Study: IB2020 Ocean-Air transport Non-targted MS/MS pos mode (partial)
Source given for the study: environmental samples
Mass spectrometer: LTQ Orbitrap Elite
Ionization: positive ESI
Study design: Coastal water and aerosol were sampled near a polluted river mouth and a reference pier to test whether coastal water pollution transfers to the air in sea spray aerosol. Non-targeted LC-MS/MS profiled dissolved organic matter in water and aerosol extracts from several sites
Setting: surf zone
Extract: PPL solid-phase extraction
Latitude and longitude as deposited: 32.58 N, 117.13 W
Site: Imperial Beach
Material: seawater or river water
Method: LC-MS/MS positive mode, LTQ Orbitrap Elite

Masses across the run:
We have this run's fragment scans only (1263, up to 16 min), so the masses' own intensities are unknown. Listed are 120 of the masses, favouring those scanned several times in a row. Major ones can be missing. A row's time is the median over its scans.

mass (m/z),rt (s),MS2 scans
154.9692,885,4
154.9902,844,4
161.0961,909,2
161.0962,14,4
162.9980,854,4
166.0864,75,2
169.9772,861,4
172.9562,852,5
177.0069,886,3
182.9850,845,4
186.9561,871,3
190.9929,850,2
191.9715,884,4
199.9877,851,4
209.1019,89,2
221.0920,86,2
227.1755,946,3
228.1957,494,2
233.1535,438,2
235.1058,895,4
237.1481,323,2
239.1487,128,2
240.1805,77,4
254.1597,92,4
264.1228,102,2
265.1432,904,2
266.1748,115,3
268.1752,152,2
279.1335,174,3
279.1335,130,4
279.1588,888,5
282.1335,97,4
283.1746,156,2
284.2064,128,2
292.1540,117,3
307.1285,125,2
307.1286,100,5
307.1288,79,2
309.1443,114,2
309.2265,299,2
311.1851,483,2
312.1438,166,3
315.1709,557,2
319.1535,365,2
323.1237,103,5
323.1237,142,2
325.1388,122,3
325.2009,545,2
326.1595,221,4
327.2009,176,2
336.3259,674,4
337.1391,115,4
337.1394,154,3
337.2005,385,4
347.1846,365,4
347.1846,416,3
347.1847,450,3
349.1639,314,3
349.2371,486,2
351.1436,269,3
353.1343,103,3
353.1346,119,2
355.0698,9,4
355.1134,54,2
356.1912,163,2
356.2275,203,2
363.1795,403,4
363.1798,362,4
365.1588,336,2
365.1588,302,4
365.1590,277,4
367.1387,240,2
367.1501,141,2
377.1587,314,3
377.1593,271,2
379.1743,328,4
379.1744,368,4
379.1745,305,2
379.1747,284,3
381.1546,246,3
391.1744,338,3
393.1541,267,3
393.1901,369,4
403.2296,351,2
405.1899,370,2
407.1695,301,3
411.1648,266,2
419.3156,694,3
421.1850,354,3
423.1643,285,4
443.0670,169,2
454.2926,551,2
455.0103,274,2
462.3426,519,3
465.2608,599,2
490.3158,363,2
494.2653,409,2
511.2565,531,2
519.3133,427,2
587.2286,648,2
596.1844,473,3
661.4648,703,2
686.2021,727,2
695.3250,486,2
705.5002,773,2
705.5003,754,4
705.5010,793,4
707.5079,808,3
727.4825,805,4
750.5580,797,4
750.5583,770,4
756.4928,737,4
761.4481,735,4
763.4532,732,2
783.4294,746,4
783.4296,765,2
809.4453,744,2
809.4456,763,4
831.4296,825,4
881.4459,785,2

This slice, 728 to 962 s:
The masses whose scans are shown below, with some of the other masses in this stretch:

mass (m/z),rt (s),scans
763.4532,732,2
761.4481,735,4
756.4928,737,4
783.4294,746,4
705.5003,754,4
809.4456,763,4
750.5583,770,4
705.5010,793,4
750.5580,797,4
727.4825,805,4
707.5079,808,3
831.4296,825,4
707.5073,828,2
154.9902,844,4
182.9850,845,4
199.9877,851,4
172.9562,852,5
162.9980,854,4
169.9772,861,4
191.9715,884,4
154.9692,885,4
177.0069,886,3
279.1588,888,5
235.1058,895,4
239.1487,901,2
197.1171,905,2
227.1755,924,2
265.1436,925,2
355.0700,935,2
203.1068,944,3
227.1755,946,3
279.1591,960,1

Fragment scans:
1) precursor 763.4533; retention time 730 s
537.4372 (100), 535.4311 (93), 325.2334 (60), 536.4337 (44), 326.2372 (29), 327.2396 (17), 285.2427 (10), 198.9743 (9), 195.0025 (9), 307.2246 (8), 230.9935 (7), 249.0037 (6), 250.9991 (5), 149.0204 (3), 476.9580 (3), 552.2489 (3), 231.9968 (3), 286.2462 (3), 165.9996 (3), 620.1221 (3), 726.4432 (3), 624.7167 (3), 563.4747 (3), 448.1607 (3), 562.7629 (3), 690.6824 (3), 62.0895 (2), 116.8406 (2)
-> Best ion formula, uncertain: C37H70NaO12S+. The selected precursor is its M+2 isotope peak.

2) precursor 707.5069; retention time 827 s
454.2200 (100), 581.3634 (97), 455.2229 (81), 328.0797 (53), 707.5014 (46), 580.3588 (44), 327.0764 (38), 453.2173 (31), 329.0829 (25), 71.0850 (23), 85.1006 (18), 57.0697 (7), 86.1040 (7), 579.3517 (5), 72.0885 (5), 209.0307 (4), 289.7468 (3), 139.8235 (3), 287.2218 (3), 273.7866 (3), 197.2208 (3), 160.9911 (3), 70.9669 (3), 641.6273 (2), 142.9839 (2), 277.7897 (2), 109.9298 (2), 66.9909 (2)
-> Best ion formula, uncertain: C45H70O4P+. The selected precursor is its M+2 isotope peak.

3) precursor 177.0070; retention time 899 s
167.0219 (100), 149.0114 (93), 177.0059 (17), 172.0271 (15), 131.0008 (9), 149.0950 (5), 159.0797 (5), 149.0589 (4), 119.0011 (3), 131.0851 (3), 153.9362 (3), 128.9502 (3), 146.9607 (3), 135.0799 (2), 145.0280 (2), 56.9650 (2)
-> Reads as metal adduct ion. Confidence 0.89.

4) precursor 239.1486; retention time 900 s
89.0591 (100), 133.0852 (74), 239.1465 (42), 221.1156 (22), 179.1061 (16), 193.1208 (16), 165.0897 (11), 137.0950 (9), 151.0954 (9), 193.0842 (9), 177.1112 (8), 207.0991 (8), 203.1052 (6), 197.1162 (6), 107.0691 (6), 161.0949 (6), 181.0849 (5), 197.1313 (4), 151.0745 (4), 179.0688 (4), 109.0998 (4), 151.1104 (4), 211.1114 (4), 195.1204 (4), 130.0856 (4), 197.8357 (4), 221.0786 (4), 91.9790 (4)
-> [M+H]+ of C10H22O6; probably pentaethylene glycol, OCCOCCOCCOCCOCCO or a near isomer. Confidence 0.75.
Candidates for C10H22O6 [M+H]+, with the chance of each:
  0.41 pentaethylene glycol, OCCOCCOCCOCCOCCO
  0.59 none of these
Peak formulas, by exact mass:
  89.0591 C4H9O2+
  107.0691 C4H11O3+
  133.0852 C6H13O3+
  137.0950 C9H13O+
  151.0745 C9H11O2+
  151.0954 C6H15O4+ (C4H8O2 lost)
  177.1112 C8H17O4+ (C2H6O2 lost)
  239.1465 precursor

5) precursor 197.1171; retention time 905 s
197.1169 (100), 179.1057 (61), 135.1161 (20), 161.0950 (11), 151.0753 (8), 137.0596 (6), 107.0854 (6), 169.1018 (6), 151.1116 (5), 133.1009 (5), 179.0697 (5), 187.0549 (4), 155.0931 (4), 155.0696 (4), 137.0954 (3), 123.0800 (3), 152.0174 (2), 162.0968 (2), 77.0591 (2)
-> [M+H]+ of C11H16O3; probably Loliolide, CC1(C)CC(O)CC2(C)OC(=O)C=C12 or a near isomer. Confidence 0.81.
Candidates for C11H16O3 [M+H]+, with the chance of each:
  0.44 Loliolide, CC1(C)CC(O)CC2(C)OC(=O)C=C12
  0.56 none of these
Peak formulas, by exact mass:
  107.0854 C8H11+ (C3H6O3 lost)
  123.0800 C8H11O+ (C3H6O2 lost)
  133.1009 C10H13+ (CH2O2 + H2O lost)
  135.1161 C10H15+ (CH2O3 lost)
  137.0596 C8H9O2+ (C3H8O lost)
  137.0954 C9H13O+ (C2H4O2 lost)
  151.0753 C9H11O2+ (C2H6O lost)
  151.1116 C10H15O+ (CH2O2 lost)
  155.0696 C8H11O3+ (C3H6 lost)
  161.0950 C11H13O+ (2 H2O lost)
  179.1057 C11H15O2+ (H2O lost)
  197.1169 precursor

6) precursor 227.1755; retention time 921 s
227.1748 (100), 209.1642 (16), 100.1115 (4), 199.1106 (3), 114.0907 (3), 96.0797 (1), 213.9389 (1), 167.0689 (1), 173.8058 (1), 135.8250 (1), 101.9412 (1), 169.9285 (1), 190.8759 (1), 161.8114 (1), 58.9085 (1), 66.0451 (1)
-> Ion C12H23N2O2+, likely [M+H]+ of C12H22N2O2; structure open. This scan alone may not settle the call. Confidence 0.78.
Peak formulas, by exact mass:
  96.0797 C6H10N+
  100.1115 C6H14N+
  114.0907 C6H12NO+
  209.1642 C12H21N2O+ (H2O lost)
  227.1748 precursor

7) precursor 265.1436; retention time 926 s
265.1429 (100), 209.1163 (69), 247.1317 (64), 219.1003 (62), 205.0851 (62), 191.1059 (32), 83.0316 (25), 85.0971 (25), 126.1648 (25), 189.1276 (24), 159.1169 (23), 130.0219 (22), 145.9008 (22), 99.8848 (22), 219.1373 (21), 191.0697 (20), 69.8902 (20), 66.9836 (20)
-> Best ion formula, uncertain: C15H21O4+. Confidence 0.82.
Candidates for C15H20O4 [M+H]+, with the chance of each:
  0.17 C=C(C)C1Cc2c(cc(OC)c(C(C)O)c2OC)O1
  0.83 none of these
Peak formulas, by exact mass:
  159.1169 C12H15+
  191.0697 C11H11O3+ (C4H10O lost)
  191.1059 C12H15O2+ (C3H6O2 lost)
  205.0851 C12H13O3+ (C3H8O lost)
  209.1163 C12H17O3+ (C3H4O lost)
  219.1003 C13H15O3+ (C2H6O lost)
  219.1373 C14H19O2+ (CH2O2 lost)
  247.1317 C15H19O3+ (H2O lost)
  265.1429 precursor

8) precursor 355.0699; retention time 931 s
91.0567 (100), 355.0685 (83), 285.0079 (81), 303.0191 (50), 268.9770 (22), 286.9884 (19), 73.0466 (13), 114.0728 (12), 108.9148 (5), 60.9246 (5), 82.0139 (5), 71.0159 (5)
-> Reads as siloxane background ion. This scan alone may not settle the call. Confidence 0.93.

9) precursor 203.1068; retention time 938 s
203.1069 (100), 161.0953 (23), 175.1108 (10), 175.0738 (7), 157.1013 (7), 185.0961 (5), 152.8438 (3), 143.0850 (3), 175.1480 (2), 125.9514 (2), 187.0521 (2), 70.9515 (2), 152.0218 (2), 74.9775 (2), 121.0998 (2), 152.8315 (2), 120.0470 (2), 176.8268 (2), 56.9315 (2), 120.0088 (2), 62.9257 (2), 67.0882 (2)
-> Best ion formula, uncertain: C13H15O2+. Another ion of the same compound would help confirm this. Confidence 0.56.
Peak formulas, by exact mass:
  121.0998 C9H13+ (C4H2O2 lost)
  143.0850 C11H11+ (C2H4O2 lost)
  157.1013 C12H13+ (CH2O2 lost)
  161.0953 C11H13O+ (C2H2O lost)
  175.0738 C11H11O2+ (C2H4 lost)
  175.1108 C12H15O+ (CO lost)
  185.0961 C13H13O+ (H2O lost)
  203.1069 precursor

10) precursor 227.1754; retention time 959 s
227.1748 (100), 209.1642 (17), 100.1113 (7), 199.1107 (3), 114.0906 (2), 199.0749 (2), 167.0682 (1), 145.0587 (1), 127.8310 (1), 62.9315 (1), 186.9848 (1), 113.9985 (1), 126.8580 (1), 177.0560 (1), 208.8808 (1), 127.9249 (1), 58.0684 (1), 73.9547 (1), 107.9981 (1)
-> Composition C12H23N2O2+; not identified further. This scan alone may not settle the call. Confidence 0.97.
Peak formulas, by exact mass:
  100.1113 C6H14N+
  114.0906 C6H12NO+
  209.1642 C12H21N2O+ (H2O lost)
  227.1748 precursor

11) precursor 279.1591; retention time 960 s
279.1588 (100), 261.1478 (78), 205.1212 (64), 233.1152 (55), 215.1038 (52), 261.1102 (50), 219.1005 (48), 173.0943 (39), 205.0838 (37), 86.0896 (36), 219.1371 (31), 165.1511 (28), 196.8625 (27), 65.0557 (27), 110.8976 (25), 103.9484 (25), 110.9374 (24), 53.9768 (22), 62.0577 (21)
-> Composition C16H23O4+; not identified further.

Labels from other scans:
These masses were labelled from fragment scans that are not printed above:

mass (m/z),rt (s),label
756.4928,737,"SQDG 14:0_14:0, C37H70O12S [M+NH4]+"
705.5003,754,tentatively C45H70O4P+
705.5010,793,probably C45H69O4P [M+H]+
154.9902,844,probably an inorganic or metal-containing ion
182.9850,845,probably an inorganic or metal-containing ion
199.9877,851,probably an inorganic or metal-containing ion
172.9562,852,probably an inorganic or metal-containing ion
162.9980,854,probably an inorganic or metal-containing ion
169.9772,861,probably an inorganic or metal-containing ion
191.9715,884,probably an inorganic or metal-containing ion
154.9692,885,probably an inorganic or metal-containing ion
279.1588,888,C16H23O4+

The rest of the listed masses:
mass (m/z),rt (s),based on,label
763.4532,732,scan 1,perhaps an isotope peak of C37H70NaO12S+
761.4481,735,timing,probably [M+Na]+ of the molecule that gives 756.4928 (SQDG 14:0_14:0)
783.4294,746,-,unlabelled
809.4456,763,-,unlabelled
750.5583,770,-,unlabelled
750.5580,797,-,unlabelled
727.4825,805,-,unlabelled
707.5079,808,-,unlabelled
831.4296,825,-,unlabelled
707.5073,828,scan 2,perhaps an isotope peak of C45H70O4P+
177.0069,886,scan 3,probably a metal adduct ion
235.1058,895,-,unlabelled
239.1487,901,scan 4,"likely pentaethylene glycol or an isomer, C10H22O6 [M+H]+, usually a lab contaminant"
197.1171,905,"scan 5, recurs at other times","likely Loliolide or an isomer, C11H16O3 [M+H]+ (perhaps background, or a peak's tail)"
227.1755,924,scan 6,probably C12H22N2O2 [M+H]+
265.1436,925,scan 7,tentatively C15H21O4+
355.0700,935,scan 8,probably a siloxane background ion
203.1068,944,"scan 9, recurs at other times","tentatively C13H15O2+ (perhaps background, or a peak's tail)"
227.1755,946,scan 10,probably C12H23N2O2+
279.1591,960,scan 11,probably C16H23O4+

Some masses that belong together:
- At 737 s, 2 masses probably come from one molecule, SQDG 14:0_14:0 (C37H70O12S): 756.4928 [M+NH4]+ and 761.4481 [M+Na]+.